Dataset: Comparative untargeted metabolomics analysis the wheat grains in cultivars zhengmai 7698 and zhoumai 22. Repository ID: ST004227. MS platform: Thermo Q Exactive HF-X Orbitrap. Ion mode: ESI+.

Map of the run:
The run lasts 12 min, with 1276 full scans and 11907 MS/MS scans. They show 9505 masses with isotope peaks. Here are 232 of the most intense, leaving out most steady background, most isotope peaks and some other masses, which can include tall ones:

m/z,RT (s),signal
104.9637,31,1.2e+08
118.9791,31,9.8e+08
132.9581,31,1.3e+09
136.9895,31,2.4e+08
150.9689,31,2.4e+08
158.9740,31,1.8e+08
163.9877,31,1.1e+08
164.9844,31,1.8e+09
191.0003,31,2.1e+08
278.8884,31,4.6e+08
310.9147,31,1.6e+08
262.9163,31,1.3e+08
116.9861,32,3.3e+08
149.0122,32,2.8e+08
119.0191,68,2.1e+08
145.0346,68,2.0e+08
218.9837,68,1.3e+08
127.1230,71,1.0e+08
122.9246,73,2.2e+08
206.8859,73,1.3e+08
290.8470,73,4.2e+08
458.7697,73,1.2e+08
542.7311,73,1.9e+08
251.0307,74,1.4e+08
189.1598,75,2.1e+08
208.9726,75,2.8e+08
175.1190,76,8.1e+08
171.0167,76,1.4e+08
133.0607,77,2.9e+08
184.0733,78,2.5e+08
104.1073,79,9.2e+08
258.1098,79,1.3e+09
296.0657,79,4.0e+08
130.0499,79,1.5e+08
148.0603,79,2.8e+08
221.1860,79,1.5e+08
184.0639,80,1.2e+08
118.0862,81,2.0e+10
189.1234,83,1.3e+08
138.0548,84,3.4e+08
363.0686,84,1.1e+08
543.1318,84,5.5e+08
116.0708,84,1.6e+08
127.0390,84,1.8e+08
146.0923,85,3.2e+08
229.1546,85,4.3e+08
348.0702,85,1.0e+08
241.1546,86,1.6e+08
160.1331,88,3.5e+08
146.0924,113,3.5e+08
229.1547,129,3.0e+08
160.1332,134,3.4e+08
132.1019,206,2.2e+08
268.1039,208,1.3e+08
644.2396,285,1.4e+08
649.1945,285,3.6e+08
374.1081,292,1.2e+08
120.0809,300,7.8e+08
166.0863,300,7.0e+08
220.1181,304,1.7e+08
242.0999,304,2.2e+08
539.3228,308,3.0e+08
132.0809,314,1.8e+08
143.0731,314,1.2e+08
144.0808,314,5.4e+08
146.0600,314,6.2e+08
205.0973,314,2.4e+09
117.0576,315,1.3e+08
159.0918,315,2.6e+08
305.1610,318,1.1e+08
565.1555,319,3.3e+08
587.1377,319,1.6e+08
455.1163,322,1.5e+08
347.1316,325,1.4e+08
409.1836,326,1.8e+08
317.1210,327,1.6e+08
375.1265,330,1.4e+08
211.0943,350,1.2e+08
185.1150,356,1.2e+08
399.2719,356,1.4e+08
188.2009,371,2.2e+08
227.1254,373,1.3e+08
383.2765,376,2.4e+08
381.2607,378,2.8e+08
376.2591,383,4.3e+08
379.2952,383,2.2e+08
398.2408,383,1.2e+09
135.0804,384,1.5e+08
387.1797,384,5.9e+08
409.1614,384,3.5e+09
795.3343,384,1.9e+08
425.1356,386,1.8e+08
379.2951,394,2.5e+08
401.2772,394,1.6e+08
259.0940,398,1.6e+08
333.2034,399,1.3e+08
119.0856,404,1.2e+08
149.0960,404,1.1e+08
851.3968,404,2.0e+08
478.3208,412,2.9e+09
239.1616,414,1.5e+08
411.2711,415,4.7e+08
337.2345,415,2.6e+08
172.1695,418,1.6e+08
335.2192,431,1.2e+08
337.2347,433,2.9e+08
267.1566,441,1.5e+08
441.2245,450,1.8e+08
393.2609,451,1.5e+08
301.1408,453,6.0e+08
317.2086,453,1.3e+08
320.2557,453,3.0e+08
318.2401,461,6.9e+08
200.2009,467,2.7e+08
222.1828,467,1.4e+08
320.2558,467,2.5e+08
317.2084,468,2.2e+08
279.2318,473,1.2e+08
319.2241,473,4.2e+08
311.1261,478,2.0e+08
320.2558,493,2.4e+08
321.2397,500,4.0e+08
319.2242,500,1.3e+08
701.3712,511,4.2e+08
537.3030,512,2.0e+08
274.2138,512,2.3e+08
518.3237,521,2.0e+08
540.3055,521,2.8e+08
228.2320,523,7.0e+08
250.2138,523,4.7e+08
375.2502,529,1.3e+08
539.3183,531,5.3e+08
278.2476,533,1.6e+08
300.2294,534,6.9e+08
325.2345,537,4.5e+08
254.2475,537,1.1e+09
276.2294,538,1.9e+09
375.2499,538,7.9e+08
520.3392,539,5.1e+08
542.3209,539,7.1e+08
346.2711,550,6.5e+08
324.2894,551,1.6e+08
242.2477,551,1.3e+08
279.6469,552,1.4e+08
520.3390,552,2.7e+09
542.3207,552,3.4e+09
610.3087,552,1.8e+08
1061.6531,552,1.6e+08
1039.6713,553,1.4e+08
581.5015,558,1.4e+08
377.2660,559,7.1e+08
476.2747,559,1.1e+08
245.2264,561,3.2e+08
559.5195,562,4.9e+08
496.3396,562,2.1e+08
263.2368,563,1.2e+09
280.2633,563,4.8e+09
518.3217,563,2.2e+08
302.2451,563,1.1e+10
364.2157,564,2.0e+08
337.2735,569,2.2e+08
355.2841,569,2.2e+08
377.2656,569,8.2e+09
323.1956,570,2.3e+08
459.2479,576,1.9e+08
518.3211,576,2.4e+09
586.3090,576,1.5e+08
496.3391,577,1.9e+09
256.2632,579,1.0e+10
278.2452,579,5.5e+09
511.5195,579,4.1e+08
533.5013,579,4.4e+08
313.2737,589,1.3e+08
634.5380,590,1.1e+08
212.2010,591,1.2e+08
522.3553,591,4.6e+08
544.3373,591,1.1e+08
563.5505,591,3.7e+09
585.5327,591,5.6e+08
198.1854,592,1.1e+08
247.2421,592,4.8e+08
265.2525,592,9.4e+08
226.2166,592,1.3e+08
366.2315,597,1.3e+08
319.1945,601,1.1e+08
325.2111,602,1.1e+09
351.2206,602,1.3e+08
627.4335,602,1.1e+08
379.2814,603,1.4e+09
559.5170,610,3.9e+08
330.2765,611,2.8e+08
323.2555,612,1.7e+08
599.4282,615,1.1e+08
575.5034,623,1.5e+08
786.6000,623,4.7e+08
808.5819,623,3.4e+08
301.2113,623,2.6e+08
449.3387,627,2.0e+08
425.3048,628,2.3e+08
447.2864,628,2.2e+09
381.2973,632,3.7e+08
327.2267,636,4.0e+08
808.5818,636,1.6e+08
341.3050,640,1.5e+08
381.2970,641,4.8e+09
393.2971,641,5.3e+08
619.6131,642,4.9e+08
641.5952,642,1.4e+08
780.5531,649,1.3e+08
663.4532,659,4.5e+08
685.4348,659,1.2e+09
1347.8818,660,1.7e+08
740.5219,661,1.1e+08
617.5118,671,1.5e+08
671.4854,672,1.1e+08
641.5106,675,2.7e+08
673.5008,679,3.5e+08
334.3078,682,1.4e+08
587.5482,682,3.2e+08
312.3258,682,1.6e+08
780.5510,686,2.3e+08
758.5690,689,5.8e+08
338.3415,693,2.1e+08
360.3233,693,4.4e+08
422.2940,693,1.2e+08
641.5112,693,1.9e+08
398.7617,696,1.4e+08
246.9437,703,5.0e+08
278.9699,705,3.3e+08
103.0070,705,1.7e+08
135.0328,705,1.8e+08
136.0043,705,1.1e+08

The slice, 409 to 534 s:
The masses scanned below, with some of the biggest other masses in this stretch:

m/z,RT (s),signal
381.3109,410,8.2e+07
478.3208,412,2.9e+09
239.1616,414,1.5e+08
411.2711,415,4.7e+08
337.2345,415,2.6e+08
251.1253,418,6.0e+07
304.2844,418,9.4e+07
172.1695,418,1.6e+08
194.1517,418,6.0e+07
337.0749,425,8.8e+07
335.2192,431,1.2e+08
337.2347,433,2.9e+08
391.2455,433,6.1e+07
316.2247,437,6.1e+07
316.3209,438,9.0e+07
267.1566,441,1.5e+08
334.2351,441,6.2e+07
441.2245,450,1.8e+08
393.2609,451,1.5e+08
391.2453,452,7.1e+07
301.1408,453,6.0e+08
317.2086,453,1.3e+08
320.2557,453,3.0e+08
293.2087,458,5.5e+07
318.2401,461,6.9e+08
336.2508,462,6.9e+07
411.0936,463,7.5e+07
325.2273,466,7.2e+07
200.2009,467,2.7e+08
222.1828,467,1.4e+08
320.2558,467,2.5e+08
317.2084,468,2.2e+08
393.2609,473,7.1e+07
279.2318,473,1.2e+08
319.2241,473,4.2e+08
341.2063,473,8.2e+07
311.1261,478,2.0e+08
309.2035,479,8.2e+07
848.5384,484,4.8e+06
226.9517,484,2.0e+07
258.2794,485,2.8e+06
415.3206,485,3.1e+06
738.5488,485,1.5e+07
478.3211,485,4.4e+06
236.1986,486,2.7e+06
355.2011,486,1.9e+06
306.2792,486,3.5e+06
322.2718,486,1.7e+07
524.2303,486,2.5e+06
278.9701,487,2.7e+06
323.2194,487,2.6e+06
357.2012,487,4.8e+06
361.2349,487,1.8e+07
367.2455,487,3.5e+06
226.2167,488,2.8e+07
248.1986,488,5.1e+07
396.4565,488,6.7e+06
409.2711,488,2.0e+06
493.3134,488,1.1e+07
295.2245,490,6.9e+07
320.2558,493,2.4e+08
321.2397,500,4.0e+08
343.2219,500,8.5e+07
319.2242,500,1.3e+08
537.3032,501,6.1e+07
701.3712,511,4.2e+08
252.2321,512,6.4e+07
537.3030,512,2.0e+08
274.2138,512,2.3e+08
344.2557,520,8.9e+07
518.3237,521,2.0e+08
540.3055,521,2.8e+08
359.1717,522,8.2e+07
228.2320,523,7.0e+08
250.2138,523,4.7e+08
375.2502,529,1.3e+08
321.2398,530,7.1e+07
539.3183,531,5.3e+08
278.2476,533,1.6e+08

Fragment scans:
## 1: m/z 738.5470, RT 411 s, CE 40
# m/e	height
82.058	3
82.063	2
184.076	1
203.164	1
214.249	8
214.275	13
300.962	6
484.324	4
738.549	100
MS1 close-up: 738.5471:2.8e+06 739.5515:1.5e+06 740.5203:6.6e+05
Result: Best ion formula, uncertain: C40H77NNaO9+. This scan alone may not settle the call.

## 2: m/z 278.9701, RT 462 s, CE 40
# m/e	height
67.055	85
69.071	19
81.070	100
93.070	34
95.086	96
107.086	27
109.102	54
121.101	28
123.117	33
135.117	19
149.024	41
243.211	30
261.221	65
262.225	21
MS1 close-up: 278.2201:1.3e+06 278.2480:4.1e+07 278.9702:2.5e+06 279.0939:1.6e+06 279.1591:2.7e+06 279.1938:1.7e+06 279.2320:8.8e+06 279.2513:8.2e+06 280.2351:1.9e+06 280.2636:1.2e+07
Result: Fragments with one fitting formula: 69.071 C5H9+, 67.055 C5H7+. Formula: undetermined. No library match. The spectrum may be mixed.

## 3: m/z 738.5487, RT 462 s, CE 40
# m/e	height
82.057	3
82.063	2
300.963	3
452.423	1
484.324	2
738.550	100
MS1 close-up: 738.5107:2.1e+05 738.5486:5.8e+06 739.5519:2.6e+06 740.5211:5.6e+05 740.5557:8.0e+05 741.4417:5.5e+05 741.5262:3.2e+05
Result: Best ion formula, uncertain: C40H77NNaO9+. This ion alone may not settle the call.

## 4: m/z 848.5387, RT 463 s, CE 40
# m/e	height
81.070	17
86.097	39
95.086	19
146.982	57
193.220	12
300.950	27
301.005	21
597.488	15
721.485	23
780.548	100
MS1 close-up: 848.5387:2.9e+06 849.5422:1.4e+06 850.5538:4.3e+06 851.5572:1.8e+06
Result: Fragments with one fitting formula: 95.086 C7H11+, 86.097 C5H12N+, 81.070 C6H9+. Formula: undetermined. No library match.

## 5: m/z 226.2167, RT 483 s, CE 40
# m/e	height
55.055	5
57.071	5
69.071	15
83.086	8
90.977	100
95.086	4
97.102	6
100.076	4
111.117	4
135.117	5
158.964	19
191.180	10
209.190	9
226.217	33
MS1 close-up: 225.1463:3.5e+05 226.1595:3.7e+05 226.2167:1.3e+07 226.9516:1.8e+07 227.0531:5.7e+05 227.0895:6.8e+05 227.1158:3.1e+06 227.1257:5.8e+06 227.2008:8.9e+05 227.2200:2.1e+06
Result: The ion is C14H28NO+. Some main peaks are unassigned, so the spectrum may be mixed. The spectrum may be mixed.

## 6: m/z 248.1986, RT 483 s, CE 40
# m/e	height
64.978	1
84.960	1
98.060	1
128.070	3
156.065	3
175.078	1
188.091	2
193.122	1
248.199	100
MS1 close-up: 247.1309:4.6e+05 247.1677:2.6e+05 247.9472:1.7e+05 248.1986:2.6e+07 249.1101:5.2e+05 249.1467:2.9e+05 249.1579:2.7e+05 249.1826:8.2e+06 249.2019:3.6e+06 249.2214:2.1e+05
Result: The ion is C14H27NNaO+. This ion alone may not settle the call.

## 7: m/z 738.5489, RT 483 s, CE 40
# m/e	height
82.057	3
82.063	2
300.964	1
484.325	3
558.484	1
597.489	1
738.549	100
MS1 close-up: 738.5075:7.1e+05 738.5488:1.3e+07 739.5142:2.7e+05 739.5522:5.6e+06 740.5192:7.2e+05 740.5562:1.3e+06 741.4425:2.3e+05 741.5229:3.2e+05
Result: Best ion formula, uncertain: C40H77NNaO9+. This ion alone may not settle the call. Confidence 0.69.
Peak assignments: 738.549 C40H77NNaO9+ (precursor) | 484.325 C24H47NNaO7+ | 82.063 C3H9NNa+

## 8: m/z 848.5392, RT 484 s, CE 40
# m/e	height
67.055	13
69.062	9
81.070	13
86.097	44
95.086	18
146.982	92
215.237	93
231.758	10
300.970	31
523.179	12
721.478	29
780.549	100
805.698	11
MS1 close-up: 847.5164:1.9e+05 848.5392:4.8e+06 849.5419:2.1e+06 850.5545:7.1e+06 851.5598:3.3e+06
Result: Fragments with one fitting formula: 95.086 C7H11+, 86.097 C5H12N+, 81.070 C6H9+, 67.055 C5H7+. Formula: undetermined. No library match.

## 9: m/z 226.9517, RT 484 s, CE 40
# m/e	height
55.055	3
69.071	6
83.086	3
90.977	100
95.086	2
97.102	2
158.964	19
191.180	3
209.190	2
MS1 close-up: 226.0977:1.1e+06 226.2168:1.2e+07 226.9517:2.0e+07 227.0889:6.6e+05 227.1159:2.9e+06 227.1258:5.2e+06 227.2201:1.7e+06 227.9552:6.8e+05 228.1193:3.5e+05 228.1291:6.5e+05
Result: Reads as salt cluster ion. Confidence 0.97. The spectrum may be mixed.

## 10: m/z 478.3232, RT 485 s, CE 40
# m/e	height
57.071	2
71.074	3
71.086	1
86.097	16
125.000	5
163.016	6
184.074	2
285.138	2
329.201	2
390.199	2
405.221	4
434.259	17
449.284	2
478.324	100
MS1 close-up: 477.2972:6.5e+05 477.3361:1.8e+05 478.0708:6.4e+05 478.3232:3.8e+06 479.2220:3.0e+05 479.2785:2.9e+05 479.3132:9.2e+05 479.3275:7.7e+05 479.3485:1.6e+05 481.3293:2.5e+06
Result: [M+H]+ of C33H39N3; best candidate, uncertain: CCN=C1C=CC(=C(c2ccc(N(CC)CC)cc2)c2ccc(N(CC)CC)cc2)c2ccccc21. Confidence 0.70.
Peak assignments: 478.324 C33H40N3+ (precursor) | 449.284 C31H35N3+• | 434.259 C30H32N3+ (loss of C3H8) | 329.201 C23H25N2+ | 86.097 C5H12N+ | 71.086 C5H11+ | 57.071 C4H9+
Possible structures for C33H39N3 [M+H]+ (probability): CCN=C1C=CC(=C(c2ccc(N(CC)CC)cc2)c2ccc(N(CC)CC)cc2)c2ccccc21: 70% | something else: 30%

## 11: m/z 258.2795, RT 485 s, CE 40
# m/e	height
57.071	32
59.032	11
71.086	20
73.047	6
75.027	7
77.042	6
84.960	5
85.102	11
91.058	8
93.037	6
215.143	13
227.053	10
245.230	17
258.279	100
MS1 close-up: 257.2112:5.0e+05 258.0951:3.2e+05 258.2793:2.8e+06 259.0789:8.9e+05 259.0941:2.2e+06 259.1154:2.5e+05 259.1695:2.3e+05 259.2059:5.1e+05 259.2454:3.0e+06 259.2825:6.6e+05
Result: The ion is C16H36NO+.

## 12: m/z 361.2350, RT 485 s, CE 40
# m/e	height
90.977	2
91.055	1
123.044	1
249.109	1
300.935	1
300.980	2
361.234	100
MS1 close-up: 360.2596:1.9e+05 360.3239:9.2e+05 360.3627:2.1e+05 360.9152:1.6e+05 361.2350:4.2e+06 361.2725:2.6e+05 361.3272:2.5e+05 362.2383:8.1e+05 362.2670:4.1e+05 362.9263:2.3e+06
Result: Best ion formula, uncertain: C20H34NaO4+. This scan alone may not settle the call.

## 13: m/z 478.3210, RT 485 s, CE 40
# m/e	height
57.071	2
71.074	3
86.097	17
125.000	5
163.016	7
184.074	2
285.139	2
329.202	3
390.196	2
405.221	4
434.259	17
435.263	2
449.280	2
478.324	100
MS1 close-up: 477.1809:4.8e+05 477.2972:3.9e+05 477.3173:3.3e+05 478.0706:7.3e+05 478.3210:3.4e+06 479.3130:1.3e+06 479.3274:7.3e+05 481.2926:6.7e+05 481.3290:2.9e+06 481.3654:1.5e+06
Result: [M+H]+ of C33H39N3; best candidate, uncertain: CCN=C1C=CC(=C(c2ccc(N(CC)CC)cc2)c2ccc(N(CC)CC)cc2)c2ccccc21. Confidence 0.70.
Peak assignments: 478.324 C33H40N3+ (precursor) | 434.259 C30H32N3+ (loss of C3H8) | 329.202 C23H25N2+ | 285.139 C20H17N2+ | 86.097 C5H12N+ | 57.071 C4H9+
Possible structures for C33H39N3 [M+H]+ (probability): CCN=C1C=CC(=C(c2ccc(N(CC)CC)cc2)c2ccc(N(CC)CC)cc2)c2ccccc21: 70% | something else: 30%

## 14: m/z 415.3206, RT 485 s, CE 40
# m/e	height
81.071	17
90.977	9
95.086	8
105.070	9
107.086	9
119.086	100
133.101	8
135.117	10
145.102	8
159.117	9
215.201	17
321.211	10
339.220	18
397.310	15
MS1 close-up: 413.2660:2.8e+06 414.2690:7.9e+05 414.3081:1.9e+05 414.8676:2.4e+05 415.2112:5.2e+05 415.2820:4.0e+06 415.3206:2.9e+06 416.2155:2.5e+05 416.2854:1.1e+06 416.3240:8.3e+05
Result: The ion is C27H43O3+. Confidence 0.99. Likely class: Steroids and steroid derivatives.
Peak assignments: 397.310 C27H41O2+ (loss of H2O) | 215.201 C13H27O2+ | 159.117 C12H15+ | 145.102 C11H13+ | 135.117 C10H15+ | 133.101 C10H13+ | 119.086 C9H11+ | 107.086 C8H11+ | 105.070 C8H9+ | 95.086 C7H11+ | 81.071 C6H9+

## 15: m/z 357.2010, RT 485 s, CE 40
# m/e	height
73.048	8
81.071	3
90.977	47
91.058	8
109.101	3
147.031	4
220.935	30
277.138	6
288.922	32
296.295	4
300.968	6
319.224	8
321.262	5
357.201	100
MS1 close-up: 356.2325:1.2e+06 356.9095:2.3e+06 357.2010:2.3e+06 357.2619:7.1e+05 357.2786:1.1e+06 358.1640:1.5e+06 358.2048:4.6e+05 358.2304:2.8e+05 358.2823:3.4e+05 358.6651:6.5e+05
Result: Fragments with one fitting formula: 109.101 C8H13+, 81.071 C6H9+. Formula: undetermined. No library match. The spectrum may be mixed.

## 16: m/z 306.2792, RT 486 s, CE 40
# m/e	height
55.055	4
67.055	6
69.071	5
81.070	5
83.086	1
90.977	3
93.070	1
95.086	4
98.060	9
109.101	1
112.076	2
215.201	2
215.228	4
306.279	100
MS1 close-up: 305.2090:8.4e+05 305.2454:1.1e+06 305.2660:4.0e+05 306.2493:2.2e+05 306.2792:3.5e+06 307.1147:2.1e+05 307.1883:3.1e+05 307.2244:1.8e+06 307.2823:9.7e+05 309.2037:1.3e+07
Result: C20H36NO+; most likely C20H35NO as [M+H]+. No structure assigned. Confidence 0.72.
Peak assignments: 306.279 C20H36NO+ (precursor) | 112.076 C6H10NO+ | 109.101 C8H13+ | 98.060 C5H8NO+ | 95.086 C7H11+ | 93.070 C7H9+ | 83.086 C6H11+ | 81.070 C6H9+ | 69.071 C5H9+ | 67.055 C5H7+ | 55.055 C4H7+

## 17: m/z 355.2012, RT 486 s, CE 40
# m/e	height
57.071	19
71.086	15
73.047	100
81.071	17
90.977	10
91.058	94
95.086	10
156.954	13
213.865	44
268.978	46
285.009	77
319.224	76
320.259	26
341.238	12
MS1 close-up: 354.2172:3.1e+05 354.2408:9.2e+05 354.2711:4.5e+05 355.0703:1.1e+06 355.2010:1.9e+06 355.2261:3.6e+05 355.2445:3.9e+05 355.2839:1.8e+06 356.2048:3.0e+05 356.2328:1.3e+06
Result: Best ion formula, uncertain: C21H27N2O3+. The call may need more than this one scan. Some main peaks are unassigned, so the spectrum may be mixed. The spectrum may be mixed.

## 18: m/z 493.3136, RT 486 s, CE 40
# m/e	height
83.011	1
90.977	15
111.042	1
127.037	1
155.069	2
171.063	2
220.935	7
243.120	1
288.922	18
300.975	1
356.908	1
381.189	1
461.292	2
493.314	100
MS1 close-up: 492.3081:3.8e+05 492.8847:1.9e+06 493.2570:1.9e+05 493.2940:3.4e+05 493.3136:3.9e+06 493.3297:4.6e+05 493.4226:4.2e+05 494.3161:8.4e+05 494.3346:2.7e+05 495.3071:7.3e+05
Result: Best ion formula, uncertain: C26H46NaO7+.

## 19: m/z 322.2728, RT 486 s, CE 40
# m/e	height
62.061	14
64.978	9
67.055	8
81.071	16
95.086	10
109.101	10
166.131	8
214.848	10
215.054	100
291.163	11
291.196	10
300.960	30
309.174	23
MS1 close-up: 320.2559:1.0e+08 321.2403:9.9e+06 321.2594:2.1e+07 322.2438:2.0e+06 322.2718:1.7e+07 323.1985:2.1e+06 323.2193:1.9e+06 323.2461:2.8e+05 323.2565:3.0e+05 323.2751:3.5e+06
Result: Fragments with one fitting formula: 109.101 C8H13+, 95.086 C7H11+, 81.071 C6H9+, 67.055 C5H7+, 62.061 C2H8NO+. Formula: undetermined. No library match.

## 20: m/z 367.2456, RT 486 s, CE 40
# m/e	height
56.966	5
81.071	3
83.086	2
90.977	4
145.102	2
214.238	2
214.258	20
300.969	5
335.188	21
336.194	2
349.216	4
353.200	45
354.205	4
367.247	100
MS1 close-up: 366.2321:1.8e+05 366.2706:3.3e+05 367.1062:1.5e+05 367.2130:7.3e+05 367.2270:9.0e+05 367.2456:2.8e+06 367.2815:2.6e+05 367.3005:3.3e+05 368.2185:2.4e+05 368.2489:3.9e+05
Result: Best ion formula, uncertain: C19H36NaO5+. This ion alone may not settle the call.

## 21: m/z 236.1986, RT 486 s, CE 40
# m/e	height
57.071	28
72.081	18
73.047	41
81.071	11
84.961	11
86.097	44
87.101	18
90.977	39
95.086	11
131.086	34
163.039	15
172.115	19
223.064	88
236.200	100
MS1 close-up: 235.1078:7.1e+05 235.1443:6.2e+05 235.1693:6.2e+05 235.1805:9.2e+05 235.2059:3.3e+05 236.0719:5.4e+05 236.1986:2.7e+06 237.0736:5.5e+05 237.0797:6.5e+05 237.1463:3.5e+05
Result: The ion is C13H27NNaO+. This ion alone may not settle the call.

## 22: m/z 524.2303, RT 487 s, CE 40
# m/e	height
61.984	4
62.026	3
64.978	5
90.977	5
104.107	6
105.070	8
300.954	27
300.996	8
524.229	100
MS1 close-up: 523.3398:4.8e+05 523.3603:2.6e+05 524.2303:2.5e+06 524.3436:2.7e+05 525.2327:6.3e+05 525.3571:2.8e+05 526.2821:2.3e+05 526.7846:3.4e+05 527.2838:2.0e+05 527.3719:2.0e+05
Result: Fragments with one fitting formula: 105.070 C8H9+, 104.107 C5H14NO+. Formula: undetermined. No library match.

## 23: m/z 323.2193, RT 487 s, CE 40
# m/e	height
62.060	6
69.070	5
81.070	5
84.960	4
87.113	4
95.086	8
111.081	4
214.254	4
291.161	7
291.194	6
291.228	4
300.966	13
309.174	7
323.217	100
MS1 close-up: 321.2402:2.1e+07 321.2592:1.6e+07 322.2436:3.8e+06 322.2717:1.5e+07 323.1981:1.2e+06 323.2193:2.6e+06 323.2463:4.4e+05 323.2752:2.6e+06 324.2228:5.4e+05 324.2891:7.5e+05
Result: The ion is C17H32NaO4+. This ion alone may not settle the call. The spectrum may be mixed.

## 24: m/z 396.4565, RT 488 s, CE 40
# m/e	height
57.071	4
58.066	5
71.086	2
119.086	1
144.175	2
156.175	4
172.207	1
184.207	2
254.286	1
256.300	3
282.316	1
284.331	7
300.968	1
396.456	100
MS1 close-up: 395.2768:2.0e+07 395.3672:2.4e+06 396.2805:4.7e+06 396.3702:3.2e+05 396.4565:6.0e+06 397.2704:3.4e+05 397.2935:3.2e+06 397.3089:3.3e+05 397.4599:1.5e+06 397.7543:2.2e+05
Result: The ion is C27H58N+. Confidence 1.00. Likely class: Organonitrogen compounds.
Peak assignments: 396.456 C27H58N+ (precursor) | 284.331 C19H42N+ | 282.316 C19H40N+ | 256.300 C17H38N+ | 254.286 C17H36N+ | 184.207 C12H26N+ | 172.207 C11H26N+ | 156.175 C10H22N+ | 144.175 C9H22N+ | 71.086 C5H11+ | 58.066 C3H8N+ | 57.071 C4H9+

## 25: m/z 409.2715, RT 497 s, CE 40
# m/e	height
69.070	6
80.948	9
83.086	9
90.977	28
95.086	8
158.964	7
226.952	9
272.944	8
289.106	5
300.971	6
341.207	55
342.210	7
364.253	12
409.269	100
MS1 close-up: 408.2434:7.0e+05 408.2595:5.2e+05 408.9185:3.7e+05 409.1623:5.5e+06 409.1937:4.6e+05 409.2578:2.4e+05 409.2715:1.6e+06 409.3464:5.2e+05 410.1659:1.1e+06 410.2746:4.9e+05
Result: Fragments with one fitting formula: 95.086 C7H11+, 83.086 C6H11+, 69.070 C5H9+. Formula: undetermined. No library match. The spectrum may be mixed.

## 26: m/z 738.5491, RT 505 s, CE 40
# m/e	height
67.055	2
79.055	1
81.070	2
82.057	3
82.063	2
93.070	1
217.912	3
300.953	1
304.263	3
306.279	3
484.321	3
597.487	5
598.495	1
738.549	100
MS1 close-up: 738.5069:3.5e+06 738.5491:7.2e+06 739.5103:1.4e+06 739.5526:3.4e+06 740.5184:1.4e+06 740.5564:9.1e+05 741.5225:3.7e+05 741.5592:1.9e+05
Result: Fragments with one fitting formula: 93.070 C7H9+, 81.070 C6H9+, 79.055 C6H7+, 67.055 C5H7+. Formula: undetermined. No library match.

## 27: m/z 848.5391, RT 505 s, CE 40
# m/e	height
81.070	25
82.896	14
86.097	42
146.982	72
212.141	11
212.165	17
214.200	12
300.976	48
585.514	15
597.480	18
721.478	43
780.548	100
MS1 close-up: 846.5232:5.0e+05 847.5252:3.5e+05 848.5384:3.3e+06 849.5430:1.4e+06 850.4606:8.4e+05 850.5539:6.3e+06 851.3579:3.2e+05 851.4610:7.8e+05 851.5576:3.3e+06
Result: Fragments with one fitting formula: 86.097 C5H12N+, 81.070 C6H9+. Formula: undetermined. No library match.

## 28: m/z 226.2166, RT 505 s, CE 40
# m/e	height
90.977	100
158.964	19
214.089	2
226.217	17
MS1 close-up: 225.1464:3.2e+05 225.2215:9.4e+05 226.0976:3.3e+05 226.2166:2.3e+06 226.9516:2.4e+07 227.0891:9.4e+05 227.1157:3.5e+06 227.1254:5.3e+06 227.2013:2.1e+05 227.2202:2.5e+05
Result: The ion is C14H28NO+. This scan alone may not settle the call. Some main peaks are unassigned, so the spectrum may be mixed. The spectrum may be mixed.

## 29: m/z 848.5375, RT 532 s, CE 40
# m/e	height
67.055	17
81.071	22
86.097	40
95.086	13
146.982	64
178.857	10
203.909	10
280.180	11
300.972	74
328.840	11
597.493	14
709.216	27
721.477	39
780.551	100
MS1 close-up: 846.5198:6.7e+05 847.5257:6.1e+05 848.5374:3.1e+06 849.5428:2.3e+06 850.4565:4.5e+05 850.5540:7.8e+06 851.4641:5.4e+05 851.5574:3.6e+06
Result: Fragments with one fitting formula: 95.086 C7H11+, 86.097 C5H12N+, 81.071 C6H9+, 67.055 C5H7+. Formula: undetermined. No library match.

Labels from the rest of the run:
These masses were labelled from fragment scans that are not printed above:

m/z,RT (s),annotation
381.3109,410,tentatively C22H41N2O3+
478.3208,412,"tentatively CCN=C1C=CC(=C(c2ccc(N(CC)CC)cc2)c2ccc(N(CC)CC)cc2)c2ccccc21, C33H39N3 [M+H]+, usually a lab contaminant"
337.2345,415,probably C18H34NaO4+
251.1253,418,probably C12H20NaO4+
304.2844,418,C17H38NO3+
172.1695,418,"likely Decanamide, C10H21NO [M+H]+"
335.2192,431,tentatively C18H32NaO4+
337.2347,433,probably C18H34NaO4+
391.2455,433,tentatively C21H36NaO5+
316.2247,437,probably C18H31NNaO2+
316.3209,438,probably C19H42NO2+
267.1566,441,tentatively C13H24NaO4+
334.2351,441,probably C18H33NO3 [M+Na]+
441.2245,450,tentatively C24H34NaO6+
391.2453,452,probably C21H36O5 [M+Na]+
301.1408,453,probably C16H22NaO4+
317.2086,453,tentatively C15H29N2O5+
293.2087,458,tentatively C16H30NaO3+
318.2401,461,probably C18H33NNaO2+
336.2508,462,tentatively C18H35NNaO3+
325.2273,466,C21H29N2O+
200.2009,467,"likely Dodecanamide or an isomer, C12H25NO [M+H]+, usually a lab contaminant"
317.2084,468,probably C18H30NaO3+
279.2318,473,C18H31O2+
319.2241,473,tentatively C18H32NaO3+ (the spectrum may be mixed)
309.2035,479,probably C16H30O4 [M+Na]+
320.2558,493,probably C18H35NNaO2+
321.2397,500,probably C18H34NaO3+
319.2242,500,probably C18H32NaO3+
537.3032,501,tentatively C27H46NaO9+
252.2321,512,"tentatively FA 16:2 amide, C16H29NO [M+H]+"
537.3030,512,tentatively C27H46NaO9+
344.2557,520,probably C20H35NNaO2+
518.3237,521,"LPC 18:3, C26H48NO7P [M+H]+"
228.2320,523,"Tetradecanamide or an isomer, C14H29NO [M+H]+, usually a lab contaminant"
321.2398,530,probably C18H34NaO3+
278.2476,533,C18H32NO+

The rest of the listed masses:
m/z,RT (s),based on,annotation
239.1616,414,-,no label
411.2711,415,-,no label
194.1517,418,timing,probably [M+Na]+ of the molecule that gives 172.1695 (likely Decanamide)
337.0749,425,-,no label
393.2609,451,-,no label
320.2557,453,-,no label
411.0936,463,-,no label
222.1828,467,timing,"probably [M+Na]+ of the molecule that gives 200.2009 (likely Dodecanamide or an isomer), usually a lab contaminant"
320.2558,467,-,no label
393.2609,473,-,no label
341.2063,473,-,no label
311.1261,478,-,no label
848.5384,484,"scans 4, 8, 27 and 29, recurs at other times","no label (perhaps background, or a peak's tail)"
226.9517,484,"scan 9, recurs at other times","probably a salt cluster ion (perhaps background, or a peak's tail)"
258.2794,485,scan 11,probably C16H36NO+
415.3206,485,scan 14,C27H43O3+
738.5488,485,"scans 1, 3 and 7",tentatively C40H77NNaO9+
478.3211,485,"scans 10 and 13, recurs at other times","tentatively CCN=C1C=CC(=C(c2ccc(N(CC)CC)cc2)c2ccc(N(CC)CC)cc2)c2ccccc21, C33H39N3 [M+H]+, usually a lab contaminant (perhaps background, or a peak's tail)"
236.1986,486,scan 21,probably C13H27NNaO+
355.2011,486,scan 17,tentatively C21H27N2O3+ (the spectrum may be mixed)
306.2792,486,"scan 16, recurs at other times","probably C20H35NO [M+H]+ (perhaps background, or a peak's tail)"
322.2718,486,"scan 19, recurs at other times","no label (perhaps background, or a peak's tail)"
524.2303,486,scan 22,no label
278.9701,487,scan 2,no label
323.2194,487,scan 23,probably C17H32NaO4+ (the spectrum may be mixed)
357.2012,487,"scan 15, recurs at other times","no label (perhaps background, or a peak's tail)"
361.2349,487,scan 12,tentatively C20H34NaO4+
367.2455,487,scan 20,tentatively C19H36NaO5+
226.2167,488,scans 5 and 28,probably C14H28NO+ (the spectrum may be mixed)
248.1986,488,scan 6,probably C14H27NNaO+
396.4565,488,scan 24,C27H58N+
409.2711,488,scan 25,no label
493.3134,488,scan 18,tentatively C26H46NaO7+
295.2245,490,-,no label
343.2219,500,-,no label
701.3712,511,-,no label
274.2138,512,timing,probably [M+Na]+ of the molecule that gives 252.2321 (tentatively FA 16:2 amide)
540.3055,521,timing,probably [M+Na]+ of the molecule that gives 518.3237 (LPC 18:3)
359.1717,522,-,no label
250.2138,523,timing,"probably [M+Na]+ of the molecule that gives 228.2320 (Tetradecanamide or an isomer), usually a lab contaminant"
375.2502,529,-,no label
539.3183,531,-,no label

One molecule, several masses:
- At 418 s, 2 masses probably come from one molecule, likely Decanamide (C10H21NO): 172.1695 [M+H]+ and 194.1517 [M+Na]+.
- At 467 s, 2 masses probably come from one molecule, likely Dodecanamide or an isomer (C12H25NO), usually a lab contaminant: 200.2009 [M+H]+ and 222.1828 [M+Na]+.
- At 512 s, 2 masses probably come from one molecule, tentatively FA 16:2 amide (C16H29NO): 252.2321 [M+H]+ and 274.2138 [M+Na]+.
- At 521 s, 2 masses probably come from one molecule, LPC 18:3 (C26H48NO7P): 518.3237 [M+H]+ and 540.3055 [M+Na]+.
- At 523 s, 2 masses probably come from one molecule, Tetradecanamide or an isomer (C14H29NO), usually a lab contaminant: 228.2320 [M+H]+ and 250.2138 [M+Na]+.